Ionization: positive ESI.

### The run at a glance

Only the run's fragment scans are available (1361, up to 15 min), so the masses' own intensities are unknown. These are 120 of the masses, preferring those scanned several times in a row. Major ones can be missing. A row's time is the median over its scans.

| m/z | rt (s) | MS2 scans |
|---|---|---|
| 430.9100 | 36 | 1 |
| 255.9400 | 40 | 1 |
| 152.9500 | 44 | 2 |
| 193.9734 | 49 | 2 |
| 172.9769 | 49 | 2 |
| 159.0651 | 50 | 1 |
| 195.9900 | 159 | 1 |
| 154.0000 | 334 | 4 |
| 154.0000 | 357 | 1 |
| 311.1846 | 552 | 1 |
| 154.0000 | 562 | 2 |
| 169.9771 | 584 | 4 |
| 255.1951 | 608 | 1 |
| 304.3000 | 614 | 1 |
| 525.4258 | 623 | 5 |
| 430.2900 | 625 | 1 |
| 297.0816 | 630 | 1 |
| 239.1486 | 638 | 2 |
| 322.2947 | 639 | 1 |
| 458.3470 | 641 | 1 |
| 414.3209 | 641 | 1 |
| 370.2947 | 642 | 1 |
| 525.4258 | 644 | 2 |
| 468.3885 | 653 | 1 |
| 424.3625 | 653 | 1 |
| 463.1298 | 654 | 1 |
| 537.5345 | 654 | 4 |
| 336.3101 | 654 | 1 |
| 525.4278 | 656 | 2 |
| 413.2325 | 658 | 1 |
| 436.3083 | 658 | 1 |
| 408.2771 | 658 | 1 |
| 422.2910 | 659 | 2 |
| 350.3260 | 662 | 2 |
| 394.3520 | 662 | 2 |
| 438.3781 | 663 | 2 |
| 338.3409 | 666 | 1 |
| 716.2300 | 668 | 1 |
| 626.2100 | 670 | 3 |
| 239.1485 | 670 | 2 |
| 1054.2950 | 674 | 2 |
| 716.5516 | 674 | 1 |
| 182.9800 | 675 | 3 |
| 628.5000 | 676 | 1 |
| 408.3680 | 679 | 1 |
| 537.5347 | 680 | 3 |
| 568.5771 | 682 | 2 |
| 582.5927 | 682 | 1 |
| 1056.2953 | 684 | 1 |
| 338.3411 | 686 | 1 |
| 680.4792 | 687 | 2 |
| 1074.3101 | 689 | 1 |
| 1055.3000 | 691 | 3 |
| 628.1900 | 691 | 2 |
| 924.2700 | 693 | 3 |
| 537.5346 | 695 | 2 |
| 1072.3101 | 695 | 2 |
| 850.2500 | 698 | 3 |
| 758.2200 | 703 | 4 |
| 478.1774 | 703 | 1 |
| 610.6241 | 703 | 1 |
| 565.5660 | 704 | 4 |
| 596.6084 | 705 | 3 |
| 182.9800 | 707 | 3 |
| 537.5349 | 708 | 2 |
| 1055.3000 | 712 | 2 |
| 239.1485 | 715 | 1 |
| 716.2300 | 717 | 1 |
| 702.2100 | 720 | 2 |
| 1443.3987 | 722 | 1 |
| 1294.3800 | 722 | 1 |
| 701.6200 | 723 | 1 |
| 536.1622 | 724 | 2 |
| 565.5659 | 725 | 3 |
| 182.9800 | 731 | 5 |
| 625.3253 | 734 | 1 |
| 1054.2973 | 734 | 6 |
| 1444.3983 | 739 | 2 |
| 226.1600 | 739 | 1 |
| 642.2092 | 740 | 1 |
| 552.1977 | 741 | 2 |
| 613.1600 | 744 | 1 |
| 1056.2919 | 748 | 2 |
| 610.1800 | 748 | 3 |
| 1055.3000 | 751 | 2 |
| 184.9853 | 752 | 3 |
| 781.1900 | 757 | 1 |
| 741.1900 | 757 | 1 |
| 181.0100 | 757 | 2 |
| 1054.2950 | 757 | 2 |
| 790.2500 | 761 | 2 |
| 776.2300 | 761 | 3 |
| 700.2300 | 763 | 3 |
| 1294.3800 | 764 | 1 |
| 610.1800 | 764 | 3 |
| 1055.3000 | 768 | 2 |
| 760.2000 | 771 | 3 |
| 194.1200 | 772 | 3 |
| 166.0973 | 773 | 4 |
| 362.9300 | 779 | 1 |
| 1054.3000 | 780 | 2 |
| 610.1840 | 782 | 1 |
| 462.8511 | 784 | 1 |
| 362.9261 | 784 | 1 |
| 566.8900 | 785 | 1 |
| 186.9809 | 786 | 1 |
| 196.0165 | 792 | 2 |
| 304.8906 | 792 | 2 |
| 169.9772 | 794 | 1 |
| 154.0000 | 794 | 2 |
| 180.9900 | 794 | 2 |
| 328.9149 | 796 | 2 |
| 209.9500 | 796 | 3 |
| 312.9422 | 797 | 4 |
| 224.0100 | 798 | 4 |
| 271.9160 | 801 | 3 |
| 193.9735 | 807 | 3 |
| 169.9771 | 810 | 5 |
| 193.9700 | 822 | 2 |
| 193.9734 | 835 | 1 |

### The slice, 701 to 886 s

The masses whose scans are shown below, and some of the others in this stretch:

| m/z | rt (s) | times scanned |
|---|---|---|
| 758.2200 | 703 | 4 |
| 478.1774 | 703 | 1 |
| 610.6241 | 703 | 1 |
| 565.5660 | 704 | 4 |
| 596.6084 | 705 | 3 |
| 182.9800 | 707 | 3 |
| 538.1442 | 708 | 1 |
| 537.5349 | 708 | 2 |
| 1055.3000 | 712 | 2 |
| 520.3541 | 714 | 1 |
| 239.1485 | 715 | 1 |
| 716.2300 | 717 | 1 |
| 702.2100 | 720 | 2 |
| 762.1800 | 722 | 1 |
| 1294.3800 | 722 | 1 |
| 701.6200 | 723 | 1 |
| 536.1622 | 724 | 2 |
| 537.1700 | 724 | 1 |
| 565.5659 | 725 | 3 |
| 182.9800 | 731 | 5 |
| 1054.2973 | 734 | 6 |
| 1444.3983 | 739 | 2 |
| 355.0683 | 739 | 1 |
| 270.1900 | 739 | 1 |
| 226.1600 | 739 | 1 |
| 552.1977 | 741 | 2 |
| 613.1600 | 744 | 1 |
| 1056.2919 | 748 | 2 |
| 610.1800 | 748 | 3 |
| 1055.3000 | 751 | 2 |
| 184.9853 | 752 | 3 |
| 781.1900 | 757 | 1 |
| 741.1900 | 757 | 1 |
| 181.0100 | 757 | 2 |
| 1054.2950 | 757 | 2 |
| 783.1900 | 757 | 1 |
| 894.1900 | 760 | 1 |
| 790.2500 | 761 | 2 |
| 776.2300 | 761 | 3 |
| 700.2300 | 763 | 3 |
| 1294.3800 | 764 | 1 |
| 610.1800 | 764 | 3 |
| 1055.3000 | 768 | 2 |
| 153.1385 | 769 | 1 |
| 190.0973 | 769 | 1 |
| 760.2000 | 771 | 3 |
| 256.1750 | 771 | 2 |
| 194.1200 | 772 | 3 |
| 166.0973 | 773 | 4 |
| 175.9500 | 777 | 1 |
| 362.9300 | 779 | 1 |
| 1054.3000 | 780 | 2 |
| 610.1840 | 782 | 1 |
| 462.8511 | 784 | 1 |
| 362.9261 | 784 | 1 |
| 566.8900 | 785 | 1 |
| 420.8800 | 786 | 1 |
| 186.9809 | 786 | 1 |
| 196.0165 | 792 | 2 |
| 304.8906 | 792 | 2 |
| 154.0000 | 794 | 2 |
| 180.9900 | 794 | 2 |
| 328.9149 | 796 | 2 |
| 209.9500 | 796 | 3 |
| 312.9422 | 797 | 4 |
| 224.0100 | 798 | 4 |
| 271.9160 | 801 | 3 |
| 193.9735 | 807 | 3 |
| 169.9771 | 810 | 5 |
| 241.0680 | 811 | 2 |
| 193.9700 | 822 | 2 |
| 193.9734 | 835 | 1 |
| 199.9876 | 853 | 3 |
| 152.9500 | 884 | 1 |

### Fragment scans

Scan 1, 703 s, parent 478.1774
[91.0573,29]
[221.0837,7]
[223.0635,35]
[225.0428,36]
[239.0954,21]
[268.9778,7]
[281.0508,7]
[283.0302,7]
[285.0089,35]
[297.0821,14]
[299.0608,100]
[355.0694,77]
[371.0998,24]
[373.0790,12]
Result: Likely siloxane background ion.

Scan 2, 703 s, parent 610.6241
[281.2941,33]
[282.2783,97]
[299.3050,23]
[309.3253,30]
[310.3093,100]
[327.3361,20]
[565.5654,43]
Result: Ion formula probably C38H80N3O2+. This ion alone may not settle the call.
Fragment ions: 281.2941 C18H37N2+ | 282.2783 C18H36NO+ | 299.3050 C18H39N2O+ | 309.3253 C20H41N2+ | 310.3093 C20H40NO+ | 327.3361 C20H43N2O+ | 565.5654 C36H73N2O2+ loss of C2H7N

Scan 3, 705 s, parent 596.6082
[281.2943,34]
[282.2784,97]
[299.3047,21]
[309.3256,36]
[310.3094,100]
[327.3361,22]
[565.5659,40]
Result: Ion formula probably C37H78N3O2+.
Chance of each structure for C37H74N2O2 [M+NH4]+: N-[2-(heptadecanoylamino)ethyl]octadecanamide, CCCCCCCCCCCCCCCCCC(=O)NCCNC(=O)CCCCCCCCCCCCCCCC: 50% | something else: 50%
Fragment ions: 281.2943 C18H37N2+ | 282.2784 C18H36NO+ | 299.3047 C18H39N2O+ | 309.3256 C20H41N2+ | 310.3094 C20H40NO+ | 327.3361 C20H43N2O+ | 565.5659 C36H73N2O2+ loss of CH5N

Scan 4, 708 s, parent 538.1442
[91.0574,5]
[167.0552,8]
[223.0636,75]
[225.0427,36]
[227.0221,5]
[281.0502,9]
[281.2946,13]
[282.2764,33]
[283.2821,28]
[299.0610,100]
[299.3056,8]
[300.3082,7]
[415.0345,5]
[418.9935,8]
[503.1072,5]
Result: Likely siloxane background ion.

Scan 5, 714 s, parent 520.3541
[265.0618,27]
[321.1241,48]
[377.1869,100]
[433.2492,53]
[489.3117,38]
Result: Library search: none. Candidate ion formulas, none certain: C30H51NO4P+, score 0.37. Mass differences fit CH5N to 489.3117.

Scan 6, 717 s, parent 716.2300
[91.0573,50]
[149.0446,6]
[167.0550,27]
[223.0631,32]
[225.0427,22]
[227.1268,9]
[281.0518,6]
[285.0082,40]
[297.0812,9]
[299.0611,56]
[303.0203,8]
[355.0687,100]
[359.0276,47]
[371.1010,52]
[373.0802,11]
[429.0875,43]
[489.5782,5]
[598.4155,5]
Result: Likely siloxane background ion.

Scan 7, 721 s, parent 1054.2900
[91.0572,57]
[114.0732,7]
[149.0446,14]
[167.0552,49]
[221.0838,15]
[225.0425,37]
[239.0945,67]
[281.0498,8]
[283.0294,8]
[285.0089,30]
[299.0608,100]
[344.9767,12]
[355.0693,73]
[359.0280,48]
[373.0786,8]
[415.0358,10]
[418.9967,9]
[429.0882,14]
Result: Likely siloxane background ion.

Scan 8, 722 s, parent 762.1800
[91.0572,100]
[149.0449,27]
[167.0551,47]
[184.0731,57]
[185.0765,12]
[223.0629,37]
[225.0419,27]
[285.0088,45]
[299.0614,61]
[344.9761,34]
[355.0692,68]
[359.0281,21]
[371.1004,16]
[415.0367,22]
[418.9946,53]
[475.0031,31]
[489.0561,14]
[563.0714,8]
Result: Likely siloxane background ion.

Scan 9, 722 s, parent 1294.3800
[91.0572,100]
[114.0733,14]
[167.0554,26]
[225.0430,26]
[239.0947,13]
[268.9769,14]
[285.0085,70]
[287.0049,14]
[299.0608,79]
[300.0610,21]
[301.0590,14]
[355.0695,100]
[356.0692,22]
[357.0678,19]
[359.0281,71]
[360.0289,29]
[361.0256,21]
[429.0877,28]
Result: Likely siloxane background ion.

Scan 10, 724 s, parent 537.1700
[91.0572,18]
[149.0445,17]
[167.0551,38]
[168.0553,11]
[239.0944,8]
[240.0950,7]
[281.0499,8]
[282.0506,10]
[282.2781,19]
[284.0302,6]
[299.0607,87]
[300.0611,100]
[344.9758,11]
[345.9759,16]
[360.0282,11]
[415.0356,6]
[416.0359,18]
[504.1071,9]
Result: Likely siloxane background ion.

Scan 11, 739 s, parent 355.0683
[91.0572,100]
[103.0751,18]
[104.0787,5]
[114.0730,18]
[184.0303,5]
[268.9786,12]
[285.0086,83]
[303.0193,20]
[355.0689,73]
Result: Likely siloxane background ion.

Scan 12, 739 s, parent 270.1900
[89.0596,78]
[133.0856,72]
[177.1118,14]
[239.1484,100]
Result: Tentatively 2,5,8,11,14-Pentaoxahexadecan-16-ol, COCCOCCOCCOCCOCCO (C11H24O6, [M+NH4]+). Class: Organooxygen compounds.
Chance of each structure for C11H24O6 [M+NH4]+: 2,5,8,11,14-Pentaoxahexadecan-16-ol, COCCOCCOCCOCCOCCO: 60% | something else: 40%
Fragment ions: 89.0596 C4H9O2+ | 133.0856 C6H13O3+ | 177.1118 C8H17O4+ | 239.1484 C10H23O6+ loss of CH5N

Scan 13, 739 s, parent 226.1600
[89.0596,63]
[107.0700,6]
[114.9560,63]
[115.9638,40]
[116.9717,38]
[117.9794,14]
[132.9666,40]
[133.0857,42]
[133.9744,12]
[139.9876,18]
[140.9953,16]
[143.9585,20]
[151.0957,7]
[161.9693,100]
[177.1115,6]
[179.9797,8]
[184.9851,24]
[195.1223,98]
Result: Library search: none. No confident formula.

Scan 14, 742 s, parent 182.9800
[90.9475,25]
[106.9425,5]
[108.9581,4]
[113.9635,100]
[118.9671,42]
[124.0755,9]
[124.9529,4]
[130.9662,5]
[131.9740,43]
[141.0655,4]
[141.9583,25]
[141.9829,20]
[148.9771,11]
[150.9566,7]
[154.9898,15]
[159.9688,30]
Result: Likely inorganic or metal-containing ion.

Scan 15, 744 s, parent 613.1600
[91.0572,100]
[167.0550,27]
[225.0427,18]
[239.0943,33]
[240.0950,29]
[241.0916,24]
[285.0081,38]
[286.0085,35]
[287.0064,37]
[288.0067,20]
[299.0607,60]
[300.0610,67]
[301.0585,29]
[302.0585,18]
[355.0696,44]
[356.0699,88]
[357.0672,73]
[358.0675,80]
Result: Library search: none. No confident formula.

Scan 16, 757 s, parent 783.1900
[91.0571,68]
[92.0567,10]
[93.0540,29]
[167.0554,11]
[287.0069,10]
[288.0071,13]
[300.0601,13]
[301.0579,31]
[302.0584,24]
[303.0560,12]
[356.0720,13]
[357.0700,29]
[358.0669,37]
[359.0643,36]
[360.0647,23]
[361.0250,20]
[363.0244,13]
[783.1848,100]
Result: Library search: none. No confident formula.

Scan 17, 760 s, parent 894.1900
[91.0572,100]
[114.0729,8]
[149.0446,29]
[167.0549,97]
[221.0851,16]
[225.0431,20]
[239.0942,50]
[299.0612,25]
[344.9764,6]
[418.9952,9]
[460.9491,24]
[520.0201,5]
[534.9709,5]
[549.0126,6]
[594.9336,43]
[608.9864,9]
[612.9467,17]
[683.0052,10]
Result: Likely siloxane background ion.

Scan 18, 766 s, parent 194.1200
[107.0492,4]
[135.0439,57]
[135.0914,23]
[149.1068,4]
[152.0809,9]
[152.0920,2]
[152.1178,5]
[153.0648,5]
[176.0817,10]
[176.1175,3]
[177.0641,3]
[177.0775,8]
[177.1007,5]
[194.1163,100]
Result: Ion formula probably C11H16NO2+.
Fragment ions: 107.0492 C7H7O+ loss of C4H9NO | 135.0439 C8H7O2+ loss of C3H9N | 194.1163 C11H16NO2+ precursor

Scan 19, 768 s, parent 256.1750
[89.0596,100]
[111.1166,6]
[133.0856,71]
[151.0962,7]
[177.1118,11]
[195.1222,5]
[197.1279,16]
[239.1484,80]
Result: [M+NH4]+ of C10H22O6; probably pentaethylene glycol, OCCOCCOCCOCCOCCO or a near isomer. Class: Organooxygen compounds.
Chance of each structure for C10H22O6 [M+NH4]+: pentaethylene glycol, OCCOCCOCCOCCOCCO: 46% | something else: 54%
Fragment ions: 89.0596 C4H9O2+ | 111.1166 C8H15+ | 133.0856 C6H13O3+ | 151.0962 C6H15O4+ loss of C4H11NO2 | 177.1118 C8H17O4+ | 195.1222 C8H19O5+ loss of C2H7NO | 239.1484 C10H23O6+ loss of NH3

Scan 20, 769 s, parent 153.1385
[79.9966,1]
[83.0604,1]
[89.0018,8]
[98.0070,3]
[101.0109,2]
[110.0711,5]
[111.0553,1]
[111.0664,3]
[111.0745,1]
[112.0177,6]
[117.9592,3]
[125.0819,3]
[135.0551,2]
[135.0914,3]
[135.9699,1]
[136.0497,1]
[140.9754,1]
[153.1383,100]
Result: Composition C9H17N2+; not identified further. This ion alone may not settle the call.

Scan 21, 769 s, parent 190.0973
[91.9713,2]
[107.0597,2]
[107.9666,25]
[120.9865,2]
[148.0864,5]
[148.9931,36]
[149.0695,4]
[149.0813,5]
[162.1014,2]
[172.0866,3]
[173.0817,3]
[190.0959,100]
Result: Ion formula probably C10H12N3O+. This ion alone may not settle the call.

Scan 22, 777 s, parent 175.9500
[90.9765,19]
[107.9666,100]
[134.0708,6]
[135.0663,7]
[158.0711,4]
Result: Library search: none. No confident formula.

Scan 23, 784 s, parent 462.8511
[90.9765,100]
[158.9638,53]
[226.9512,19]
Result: Likely salt cluster ion: C4H8O10Cl2Na6K+.

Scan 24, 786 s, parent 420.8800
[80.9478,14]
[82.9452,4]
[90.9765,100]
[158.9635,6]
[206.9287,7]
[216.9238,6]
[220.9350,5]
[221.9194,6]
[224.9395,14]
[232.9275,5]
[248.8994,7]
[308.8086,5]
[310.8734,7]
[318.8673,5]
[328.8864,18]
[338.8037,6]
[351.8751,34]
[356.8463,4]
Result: Likely inorganic or metal-containing ion.

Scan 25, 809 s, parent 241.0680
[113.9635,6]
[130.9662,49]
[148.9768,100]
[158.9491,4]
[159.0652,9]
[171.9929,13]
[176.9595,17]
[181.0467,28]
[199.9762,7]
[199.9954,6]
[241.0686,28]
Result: Composition C9H14NaO6+; not identified further. A better scan would help confirm this. Some main peaks are unassigned, so the spectrum may be mixed.

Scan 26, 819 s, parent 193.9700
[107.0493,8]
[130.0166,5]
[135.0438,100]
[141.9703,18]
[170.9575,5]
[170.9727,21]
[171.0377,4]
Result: Likely inorganic or metal-containing ion.

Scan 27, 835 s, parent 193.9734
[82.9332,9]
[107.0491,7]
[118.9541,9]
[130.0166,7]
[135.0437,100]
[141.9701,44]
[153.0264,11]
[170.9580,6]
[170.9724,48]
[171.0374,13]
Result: Likely inorganic or metal-containing ion.

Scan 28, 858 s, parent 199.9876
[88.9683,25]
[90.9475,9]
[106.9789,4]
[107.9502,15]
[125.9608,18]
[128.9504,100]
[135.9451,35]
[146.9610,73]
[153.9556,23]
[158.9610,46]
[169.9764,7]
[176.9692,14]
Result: Likely inorganic or metal-containing ion.

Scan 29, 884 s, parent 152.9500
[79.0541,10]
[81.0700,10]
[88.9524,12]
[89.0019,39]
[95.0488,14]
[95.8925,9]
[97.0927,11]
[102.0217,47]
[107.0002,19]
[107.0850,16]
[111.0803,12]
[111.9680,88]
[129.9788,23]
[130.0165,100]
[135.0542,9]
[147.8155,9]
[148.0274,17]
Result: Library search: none. No confident formula.

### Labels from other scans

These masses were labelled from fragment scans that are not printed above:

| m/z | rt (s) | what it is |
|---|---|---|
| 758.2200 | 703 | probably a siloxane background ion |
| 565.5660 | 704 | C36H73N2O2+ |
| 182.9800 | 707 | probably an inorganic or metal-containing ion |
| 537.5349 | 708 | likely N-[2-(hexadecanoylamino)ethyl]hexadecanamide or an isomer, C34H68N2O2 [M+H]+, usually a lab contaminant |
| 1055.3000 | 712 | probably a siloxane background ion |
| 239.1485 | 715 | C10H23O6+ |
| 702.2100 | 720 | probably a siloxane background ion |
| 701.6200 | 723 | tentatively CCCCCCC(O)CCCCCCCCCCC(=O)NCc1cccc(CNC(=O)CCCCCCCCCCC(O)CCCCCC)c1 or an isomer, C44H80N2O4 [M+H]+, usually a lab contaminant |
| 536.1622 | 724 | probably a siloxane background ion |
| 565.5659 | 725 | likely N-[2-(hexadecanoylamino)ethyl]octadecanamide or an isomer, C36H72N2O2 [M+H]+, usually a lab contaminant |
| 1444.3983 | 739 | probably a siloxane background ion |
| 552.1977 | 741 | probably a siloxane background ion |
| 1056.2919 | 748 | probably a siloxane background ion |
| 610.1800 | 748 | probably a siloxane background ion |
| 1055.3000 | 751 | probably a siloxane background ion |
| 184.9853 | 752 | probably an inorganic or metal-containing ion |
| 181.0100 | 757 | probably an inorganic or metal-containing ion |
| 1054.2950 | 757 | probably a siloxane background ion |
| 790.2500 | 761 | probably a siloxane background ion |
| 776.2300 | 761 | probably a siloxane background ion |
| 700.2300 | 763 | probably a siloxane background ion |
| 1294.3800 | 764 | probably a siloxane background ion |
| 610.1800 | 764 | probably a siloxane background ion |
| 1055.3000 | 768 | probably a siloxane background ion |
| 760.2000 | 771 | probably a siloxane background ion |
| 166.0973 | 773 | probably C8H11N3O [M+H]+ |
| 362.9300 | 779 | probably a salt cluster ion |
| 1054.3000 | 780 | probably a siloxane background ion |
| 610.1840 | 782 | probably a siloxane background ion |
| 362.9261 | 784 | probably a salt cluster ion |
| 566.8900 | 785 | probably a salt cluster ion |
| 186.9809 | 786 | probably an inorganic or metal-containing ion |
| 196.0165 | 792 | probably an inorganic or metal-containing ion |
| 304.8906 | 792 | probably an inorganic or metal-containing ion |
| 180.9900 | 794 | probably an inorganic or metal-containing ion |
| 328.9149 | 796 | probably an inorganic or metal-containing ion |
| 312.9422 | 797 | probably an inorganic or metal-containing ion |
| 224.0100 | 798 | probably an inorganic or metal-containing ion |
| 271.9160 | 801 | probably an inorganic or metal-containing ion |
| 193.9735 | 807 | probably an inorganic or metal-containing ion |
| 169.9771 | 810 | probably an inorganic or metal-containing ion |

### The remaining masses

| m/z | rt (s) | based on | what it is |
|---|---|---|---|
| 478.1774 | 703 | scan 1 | probably a siloxane background ion |
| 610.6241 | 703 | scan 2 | tentatively C38H80N3O2+ |
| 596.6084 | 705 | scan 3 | tentatively C37H78N3O2+ |
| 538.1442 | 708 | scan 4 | probably a siloxane background ion |
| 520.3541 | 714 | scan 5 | unknown |
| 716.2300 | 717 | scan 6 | probably a siloxane background ion |
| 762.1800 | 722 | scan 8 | probably a siloxane background ion |
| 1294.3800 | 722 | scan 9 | probably a siloxane background ion |
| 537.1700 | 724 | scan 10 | probably a siloxane background ion |
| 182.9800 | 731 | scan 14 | probably an inorganic or metal-containing ion |
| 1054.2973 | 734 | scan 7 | probably a siloxane background ion |
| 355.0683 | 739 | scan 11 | probably a siloxane background ion |
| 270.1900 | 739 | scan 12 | tentatively 2,5,8,11,14-Pentaoxahexadecan-16-ol, C11H24O6 [M+NH4]+, usually a lab contaminant |
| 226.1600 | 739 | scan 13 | unknown |
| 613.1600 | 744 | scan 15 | unknown |
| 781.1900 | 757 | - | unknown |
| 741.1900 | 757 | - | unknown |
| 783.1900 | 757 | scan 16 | unknown |
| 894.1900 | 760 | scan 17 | probably a siloxane background ion |
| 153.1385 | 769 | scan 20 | probably C9H17N2+ |
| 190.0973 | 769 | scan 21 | tentatively C10H12N3O+ |
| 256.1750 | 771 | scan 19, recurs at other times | likely pentaethylene glycol or an isomer, C10H22O6 [M+NH4]+, usually a lab contaminant (perhaps background, or a peak's tail) |
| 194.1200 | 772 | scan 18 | tentatively C11H16NO2+ |
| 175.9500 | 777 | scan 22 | unknown |
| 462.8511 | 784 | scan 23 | probably a salt cluster ion |
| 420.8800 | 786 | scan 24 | probably an inorganic or metal-containing ion |
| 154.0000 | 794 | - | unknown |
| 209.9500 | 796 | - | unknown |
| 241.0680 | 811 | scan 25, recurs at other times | probably C9H14NaO6+ (the spectrum may be mixed) (perhaps background, or a peak's tail) |
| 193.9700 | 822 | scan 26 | probably an inorganic or metal-containing ion |
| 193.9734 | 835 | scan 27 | probably an inorganic or metal-containing ion |
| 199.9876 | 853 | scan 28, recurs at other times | probably an inorganic or metal-containing ion (perhaps background, or a peak's tail) |
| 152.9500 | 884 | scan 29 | unknown |